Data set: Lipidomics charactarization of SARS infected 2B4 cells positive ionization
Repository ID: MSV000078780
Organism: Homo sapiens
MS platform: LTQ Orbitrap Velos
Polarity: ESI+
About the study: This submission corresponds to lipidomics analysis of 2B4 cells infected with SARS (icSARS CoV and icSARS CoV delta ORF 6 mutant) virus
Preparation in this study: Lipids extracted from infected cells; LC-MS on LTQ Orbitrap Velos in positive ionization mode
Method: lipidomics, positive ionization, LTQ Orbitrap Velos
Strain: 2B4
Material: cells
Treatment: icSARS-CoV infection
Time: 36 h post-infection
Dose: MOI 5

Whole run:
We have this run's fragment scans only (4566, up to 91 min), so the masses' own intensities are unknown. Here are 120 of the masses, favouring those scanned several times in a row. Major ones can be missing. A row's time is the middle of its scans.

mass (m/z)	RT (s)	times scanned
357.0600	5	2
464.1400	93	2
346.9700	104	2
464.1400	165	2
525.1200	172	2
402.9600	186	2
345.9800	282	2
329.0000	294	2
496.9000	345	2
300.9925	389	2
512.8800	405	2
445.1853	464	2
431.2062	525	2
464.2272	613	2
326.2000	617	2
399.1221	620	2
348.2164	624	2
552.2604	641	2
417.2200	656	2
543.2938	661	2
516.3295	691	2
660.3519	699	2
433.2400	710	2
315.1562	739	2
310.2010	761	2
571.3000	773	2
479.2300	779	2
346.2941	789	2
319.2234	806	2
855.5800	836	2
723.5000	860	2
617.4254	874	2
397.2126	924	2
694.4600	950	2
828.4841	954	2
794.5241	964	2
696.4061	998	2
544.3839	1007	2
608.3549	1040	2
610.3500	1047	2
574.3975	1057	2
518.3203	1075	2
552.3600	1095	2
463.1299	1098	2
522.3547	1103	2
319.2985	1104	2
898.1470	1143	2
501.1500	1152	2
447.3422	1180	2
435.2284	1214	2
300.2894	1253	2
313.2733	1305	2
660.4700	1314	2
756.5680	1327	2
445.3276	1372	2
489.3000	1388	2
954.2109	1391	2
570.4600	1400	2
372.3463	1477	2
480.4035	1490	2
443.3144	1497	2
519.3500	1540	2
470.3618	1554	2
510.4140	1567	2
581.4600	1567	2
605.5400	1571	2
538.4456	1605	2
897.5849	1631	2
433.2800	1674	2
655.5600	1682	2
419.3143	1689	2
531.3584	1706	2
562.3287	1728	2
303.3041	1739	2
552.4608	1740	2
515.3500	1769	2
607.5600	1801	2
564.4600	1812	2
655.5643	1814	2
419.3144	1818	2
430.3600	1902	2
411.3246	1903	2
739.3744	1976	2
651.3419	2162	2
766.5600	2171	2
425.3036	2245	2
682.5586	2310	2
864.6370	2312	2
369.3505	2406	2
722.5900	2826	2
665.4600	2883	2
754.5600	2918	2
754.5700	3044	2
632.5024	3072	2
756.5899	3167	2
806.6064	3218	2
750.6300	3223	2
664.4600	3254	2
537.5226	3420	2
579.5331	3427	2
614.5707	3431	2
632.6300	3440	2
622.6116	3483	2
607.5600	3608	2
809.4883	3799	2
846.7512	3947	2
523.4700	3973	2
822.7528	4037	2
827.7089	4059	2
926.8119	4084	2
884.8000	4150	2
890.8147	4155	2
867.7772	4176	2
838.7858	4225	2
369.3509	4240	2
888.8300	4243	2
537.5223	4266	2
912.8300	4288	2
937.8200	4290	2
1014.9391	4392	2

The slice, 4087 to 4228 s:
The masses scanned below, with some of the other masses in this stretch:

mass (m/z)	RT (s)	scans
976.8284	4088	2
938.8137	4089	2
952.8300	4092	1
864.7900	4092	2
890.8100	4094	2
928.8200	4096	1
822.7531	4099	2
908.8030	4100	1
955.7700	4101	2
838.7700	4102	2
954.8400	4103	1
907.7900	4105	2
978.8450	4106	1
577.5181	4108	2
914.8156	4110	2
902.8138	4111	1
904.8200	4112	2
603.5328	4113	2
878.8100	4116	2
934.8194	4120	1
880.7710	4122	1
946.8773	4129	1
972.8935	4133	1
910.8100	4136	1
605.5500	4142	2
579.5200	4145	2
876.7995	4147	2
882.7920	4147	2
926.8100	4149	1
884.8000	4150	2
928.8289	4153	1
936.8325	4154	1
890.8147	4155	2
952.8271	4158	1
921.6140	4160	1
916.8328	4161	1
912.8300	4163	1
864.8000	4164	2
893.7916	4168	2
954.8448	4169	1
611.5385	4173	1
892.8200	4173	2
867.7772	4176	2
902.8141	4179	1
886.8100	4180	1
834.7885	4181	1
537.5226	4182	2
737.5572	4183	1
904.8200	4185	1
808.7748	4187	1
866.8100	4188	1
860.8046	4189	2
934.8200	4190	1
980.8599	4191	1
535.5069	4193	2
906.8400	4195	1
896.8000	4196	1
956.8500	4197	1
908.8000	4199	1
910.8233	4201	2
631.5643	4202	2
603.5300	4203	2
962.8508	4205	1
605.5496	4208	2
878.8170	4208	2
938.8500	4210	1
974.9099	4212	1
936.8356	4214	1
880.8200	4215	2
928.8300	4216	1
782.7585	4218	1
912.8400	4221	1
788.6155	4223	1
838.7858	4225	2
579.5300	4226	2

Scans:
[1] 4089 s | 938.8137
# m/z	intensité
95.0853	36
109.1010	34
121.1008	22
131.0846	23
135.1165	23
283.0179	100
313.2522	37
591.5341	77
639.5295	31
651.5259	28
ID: The ion is C60H108NO6+. Confidence 0.99. Likely class: Glycerolipids.
Fragment ions:
m/z 591.5341 C38H71O4+
m/z 313.2522 C22H33O+
m/z 135.1165 C10H15+
m/z 131.0846 C10H11+
m/z 121.1008 C9H13+
m/z 109.1010 C8H13+
m/z 95.0853 C7H11+

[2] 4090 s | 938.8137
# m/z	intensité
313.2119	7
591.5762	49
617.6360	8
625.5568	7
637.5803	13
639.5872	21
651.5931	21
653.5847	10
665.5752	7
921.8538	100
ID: Tentative composition C60H108NO6+.

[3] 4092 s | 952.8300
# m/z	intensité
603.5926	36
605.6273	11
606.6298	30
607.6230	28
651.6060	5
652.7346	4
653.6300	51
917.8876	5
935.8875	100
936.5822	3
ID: Tentative composition C61H110NO6+. This scan alone may not settle the call. Confidence 0.83.
Fragment ions:
m/z 651.6060 C45H79O2+

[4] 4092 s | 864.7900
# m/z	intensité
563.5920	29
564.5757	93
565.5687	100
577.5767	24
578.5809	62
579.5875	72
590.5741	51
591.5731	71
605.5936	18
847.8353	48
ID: Tentative composition C54H104NO6+. What was isolated is the M+2 isotope of that ion.

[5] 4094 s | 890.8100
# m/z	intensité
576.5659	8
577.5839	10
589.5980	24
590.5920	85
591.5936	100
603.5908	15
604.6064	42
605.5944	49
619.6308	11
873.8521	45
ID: Tentative composition C56H106NO6+. What was isolated is the M+2 isotope of that ion.

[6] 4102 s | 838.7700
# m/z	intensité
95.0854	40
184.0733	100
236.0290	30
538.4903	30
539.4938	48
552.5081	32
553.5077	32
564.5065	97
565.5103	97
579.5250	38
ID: Fragments with one fitting formula: 95.0854 C7H11+.

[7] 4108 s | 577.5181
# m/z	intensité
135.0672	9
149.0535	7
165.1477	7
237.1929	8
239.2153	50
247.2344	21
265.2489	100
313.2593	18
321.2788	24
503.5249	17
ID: The ion is C37H69O4+. This scan alone may not settle the call. Some main peaks are unassigned, so the spectrum may be mixed.

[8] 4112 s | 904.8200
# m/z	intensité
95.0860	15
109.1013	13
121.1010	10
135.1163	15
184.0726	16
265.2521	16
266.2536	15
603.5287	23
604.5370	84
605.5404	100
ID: The ion is C57H108NO6+. What was isolated is the M+2 isotope of that ion. Confidence 0.95.

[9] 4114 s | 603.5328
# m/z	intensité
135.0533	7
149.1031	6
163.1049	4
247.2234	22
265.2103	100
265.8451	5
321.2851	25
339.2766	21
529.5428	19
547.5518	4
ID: Tentative composition C39H71O4+. This scan alone may not settle the call. Some main peaks are unassigned, so the spectrum may be mixed.

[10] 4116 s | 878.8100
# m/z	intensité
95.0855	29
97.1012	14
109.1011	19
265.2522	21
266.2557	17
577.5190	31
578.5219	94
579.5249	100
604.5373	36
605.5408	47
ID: Tentative composition C55H106NO6+. What was isolated is the M+2 isotope of that ion.

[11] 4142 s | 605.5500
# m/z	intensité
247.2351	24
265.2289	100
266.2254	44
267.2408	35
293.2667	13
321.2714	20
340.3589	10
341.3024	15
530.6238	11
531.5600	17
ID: The ion is C39H73O4+. This scan alone may not settle the call.

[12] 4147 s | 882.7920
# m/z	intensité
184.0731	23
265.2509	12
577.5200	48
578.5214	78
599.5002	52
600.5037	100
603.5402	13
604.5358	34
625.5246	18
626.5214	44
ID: Tentative composition C57H104NO5+. This scan alone may not settle the call.

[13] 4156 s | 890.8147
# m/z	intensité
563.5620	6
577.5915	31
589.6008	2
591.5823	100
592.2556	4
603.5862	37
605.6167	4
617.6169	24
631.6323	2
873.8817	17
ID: Tentative composition C56H108NO6+. This scan alone may not settle the call.

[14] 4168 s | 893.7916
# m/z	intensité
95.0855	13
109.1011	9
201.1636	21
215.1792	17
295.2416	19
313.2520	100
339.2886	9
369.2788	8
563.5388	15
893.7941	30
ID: Fragments with one fitting formula: 109.1011 C8H13+, 95.0855 C7H11+.

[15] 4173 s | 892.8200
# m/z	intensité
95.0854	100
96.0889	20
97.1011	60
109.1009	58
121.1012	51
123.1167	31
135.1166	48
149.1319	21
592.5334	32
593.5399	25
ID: Tentative composition C56H108NO6+. What was isolated is the M+2 isotope of that ion. Confidence 0.74.

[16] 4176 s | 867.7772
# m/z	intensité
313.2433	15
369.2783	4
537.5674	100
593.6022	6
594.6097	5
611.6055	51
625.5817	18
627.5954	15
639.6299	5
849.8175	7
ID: Tentative composition C57H103O5+. This scan alone may not settle the call. Some main peaks are unassigned, so the spectrum may be mixed.

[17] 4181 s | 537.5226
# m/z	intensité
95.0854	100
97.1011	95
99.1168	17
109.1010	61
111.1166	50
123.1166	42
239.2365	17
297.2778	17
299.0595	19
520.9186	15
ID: Tentative formulas, best first: C35H69O3+ 0.60. Top candidate: [M+H]+ of C35H68O3. If C35H69O3+: assigned product ions: 297.2778 C19H37O2+, 239.2365 C16H31O+, 123.1166 C9H15+, 111.1166 C8H15+, 109.1010 C8H13+, 99.1168 C7H15+, 97.1011 C7H13+, 95.0854 C7H11+.

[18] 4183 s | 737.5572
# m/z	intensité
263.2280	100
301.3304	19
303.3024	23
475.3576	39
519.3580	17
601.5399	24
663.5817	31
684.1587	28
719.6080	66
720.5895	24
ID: Tentative composition C42H78N2O6P+. This scan alone may not settle the call.

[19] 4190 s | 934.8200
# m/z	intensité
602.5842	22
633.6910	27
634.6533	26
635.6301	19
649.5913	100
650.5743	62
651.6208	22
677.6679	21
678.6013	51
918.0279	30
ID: Tentative composition C61H108NO5+. Confidence 0.57.
Fragment ions:
m/z 678.6013 C42H80NO5+
m/z 650.5743 C40H76NO5+
m/z 649.5913 C45H77O2+
m/z 635.6301 C42H83O3+
m/z 633.6910 C44H89O+
m/z 602.5842 C40H76NO2+

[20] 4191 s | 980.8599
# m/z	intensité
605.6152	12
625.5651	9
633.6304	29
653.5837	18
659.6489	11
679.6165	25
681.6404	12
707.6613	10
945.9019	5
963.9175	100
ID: Tentative composition C63H114NO6+. This scan alone may not settle the call.

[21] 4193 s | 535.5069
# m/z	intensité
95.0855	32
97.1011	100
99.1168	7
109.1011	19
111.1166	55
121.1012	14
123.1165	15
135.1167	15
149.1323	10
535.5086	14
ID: Tentative composition C35H67O3+. Confidence 0.58.
Fragment ions:
m/z 535.5086 C35H67O3+ (precursor)
m/z 149.1323 C11H17+
m/z 135.1167 C10H15+
m/z 123.1165 C9H15+
m/z 121.1012 C9H13+
m/z 111.1166 C8H15+
m/z 109.1011 C8H13+
m/z 99.1168 C7H15+
m/z 97.1011 C7H13+
m/z 95.0855 C7H11+

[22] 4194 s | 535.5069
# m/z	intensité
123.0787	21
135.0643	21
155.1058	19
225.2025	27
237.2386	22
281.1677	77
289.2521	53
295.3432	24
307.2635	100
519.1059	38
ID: No confident match or formula.

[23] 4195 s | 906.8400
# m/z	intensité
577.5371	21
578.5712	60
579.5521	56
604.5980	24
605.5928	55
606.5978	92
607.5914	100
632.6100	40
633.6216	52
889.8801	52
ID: The ion is C57H110NO6+. What was isolated is the M+2 isotope of that ion.

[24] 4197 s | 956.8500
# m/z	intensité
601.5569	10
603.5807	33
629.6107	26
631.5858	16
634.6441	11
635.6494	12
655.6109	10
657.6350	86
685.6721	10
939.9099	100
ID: Tentative composition C61H112NO6+. What was isolated is the M+2 isotope of that ion. Confidence 0.76.

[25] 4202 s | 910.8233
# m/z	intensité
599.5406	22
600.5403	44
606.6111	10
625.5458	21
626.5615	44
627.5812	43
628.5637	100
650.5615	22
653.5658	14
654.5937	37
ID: Tentative composition C59H108NO5+. This scan alone may not settle the call. Confidence 0.72.
Fragment ions:
m/z 654.5937 C44H78O3+•
m/z 650.5615 C44H74O3+•
m/z 628.5637 C41H74NO3+
m/z 626.5615 C42H74O3+•
m/z 606.6111 C44H78+•
m/z 599.5406 C40H71O3+

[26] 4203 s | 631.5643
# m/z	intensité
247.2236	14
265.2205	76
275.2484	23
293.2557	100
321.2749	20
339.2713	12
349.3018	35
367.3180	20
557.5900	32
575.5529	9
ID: The ion is C41H75O4+. This scan alone may not settle the call. Some main peaks are unassigned, so the spectrum may be mixed.

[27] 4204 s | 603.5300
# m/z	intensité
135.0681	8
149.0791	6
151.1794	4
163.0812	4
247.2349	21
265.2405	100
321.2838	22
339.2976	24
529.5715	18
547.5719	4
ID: The ion is C39H71O4+. This scan alone may not settle the call. Some main peaks are unassigned, so the spectrum may be mixed.

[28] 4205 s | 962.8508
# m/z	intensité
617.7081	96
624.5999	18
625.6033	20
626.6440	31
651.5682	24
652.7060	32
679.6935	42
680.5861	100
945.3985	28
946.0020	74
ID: Tentative composition C63H112NO5+. Another ion of the same compound would help confirm this.

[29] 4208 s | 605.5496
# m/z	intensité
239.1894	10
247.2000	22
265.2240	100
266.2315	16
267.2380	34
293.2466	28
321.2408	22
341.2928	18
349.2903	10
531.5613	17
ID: Tentative composition C39H73O4+. This scan alone may not settle the call.

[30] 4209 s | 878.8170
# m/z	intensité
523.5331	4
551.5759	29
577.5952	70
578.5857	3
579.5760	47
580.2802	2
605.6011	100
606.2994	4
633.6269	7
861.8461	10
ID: Tentative composition C55H108NO6+.

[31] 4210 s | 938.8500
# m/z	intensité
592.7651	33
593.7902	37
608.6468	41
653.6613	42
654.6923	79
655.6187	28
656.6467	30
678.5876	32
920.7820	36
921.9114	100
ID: Tentative composition C61H112NO5+. Another ion of the same compound would help confirm this.

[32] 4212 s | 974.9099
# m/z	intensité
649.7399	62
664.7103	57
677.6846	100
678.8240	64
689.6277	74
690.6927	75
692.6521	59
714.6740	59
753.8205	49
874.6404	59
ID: Tentative composition C62H120NO6+.

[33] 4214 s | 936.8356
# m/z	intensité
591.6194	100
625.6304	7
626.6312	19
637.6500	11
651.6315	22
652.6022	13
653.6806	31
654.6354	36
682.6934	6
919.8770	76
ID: Tentative composition C61H110NO5+.

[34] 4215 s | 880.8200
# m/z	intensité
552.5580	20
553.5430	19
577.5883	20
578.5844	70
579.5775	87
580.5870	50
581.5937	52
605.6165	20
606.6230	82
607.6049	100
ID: Tentative composition C55H108NO6+. What was isolated is the M+2 isotope of that ion.

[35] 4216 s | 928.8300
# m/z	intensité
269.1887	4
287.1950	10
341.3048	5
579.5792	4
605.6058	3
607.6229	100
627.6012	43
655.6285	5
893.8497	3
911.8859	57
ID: Tentative composition C59H110NO6+.

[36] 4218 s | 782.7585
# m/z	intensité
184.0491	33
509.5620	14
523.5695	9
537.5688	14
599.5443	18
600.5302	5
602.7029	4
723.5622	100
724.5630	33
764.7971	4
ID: Tentative composition C49H100NO5+. Some main peaks are unassigned, so the spectrum may be mixed.

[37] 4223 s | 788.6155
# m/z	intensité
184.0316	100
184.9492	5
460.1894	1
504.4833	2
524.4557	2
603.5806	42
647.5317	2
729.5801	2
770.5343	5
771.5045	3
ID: A weak lead: PC 36:1, C44H86NO8P, [M+H]+. This scan alone may not settle the call. Confidence 0.66.
Fragment ions:
m/z 603.5806 C37H80O3P+ (loss of C7H7NO5)

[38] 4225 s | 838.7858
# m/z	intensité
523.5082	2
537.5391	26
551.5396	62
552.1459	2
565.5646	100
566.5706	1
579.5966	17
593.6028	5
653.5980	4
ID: The ion is C52H104NO6+.

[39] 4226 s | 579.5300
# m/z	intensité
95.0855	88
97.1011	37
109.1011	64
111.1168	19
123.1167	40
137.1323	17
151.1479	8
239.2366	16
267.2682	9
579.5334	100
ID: Tentative composition C37H71O4+.
Fragment ions:
m/z 579.5334 C37H71O4+ (precursor)
m/z 267.2682 C18H35O+
m/z 239.2366 C16H31O+
m/z 151.1479 C11H19+
m/z 137.1323 C10H17+
m/z 123.1167 C9H15+
m/z 111.1168 C8H15+
m/z 109.1011 C8H13+
m/z 97.1011 C7H13+
m/z 95.0855 C7H11+

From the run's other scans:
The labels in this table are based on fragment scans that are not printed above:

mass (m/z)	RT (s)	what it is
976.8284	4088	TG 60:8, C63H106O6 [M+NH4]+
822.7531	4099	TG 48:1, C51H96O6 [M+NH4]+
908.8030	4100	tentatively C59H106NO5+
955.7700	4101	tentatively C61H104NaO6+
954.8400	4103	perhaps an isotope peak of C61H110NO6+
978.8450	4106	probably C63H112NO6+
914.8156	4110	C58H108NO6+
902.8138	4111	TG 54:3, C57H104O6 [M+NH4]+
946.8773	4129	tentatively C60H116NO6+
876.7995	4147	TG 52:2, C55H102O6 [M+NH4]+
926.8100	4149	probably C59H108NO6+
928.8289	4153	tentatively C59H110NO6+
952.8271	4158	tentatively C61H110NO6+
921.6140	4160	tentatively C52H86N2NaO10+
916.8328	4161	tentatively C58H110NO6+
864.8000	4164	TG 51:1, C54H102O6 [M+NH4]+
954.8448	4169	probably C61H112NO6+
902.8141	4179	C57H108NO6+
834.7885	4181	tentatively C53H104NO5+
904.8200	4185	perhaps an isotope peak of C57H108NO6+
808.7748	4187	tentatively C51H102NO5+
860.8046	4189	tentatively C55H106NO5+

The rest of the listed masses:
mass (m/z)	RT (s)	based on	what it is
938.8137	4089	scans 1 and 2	C60H108NO6+
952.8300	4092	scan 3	tentatively C61H110NO6+
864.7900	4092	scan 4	perhaps an isotope peak of C54H104NO6+
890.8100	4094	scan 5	perhaps an isotope peak of C56H106NO6+
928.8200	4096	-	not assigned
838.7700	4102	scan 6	not assigned
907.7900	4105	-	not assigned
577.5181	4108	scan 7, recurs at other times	probably C37H69O4+ (the spectrum may be mixed) (perhaps background, or a peak's tail)
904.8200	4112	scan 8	perhaps an isotope peak of C57H108NO6+
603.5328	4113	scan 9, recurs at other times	tentatively C39H71O4+ (the spectrum may be mixed) (perhaps background, or a peak's tail)
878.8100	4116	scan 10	perhaps an isotope peak of C55H106NO6+
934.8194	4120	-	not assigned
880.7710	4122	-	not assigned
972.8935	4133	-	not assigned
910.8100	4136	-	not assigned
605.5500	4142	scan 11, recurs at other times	probably C39H73O4+ (perhaps background, or a peak's tail)
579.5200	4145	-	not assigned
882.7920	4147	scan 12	tentatively C57H104NO5+
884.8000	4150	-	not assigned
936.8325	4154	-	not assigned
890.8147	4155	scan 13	tentatively C56H108NO6+
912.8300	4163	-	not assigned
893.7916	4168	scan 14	not assigned
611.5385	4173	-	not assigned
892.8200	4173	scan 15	perhaps an isotope peak of C56H108NO6+
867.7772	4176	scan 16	tentatively C57H103O5+ (the spectrum may be mixed)
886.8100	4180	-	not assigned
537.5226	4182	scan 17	not assigned
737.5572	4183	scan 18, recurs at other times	tentatively C42H78N2O6P+ (perhaps background, or a peak's tail)
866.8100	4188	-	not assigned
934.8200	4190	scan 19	tentatively C61H108NO5+
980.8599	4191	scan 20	tentatively C63H114NO6+
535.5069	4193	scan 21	tentatively C35H67O3+
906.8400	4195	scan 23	perhaps an isotope peak of C57H110NO6+
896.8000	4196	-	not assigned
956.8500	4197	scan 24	perhaps an isotope peak of C61H112NO6+
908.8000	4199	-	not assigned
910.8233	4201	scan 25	tentatively C59H108NO5+
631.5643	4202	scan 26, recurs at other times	probably C41H75O4+ (the spectrum may be mixed) (perhaps background, or a peak's tail)
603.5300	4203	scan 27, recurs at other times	probably C39H71O4+ (the spectrum may be mixed) (perhaps background, or a peak's tail)
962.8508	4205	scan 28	tentatively C63H112NO5+
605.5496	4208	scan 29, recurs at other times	tentatively C39H73O4+ (perhaps background, or a peak's tail)
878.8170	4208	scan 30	tentatively C55H108NO6+
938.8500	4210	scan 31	tentatively C61H112NO5+
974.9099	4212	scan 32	tentatively C62H120NO6+
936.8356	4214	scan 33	tentatively C61H110NO5+
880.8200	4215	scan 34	perhaps an isotope peak of C55H108NO6+
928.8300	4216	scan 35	tentatively C59H110NO6+
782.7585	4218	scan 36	tentatively C49H100NO5+ (the spectrum may be mixed)
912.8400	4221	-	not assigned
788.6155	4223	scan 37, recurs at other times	tentatively PC 36:1, C44H86NO8P [M+H]+ (perhaps background, or a peak's tail)
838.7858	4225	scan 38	probably C52H104NO6+
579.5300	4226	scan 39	tentatively C37H71O4+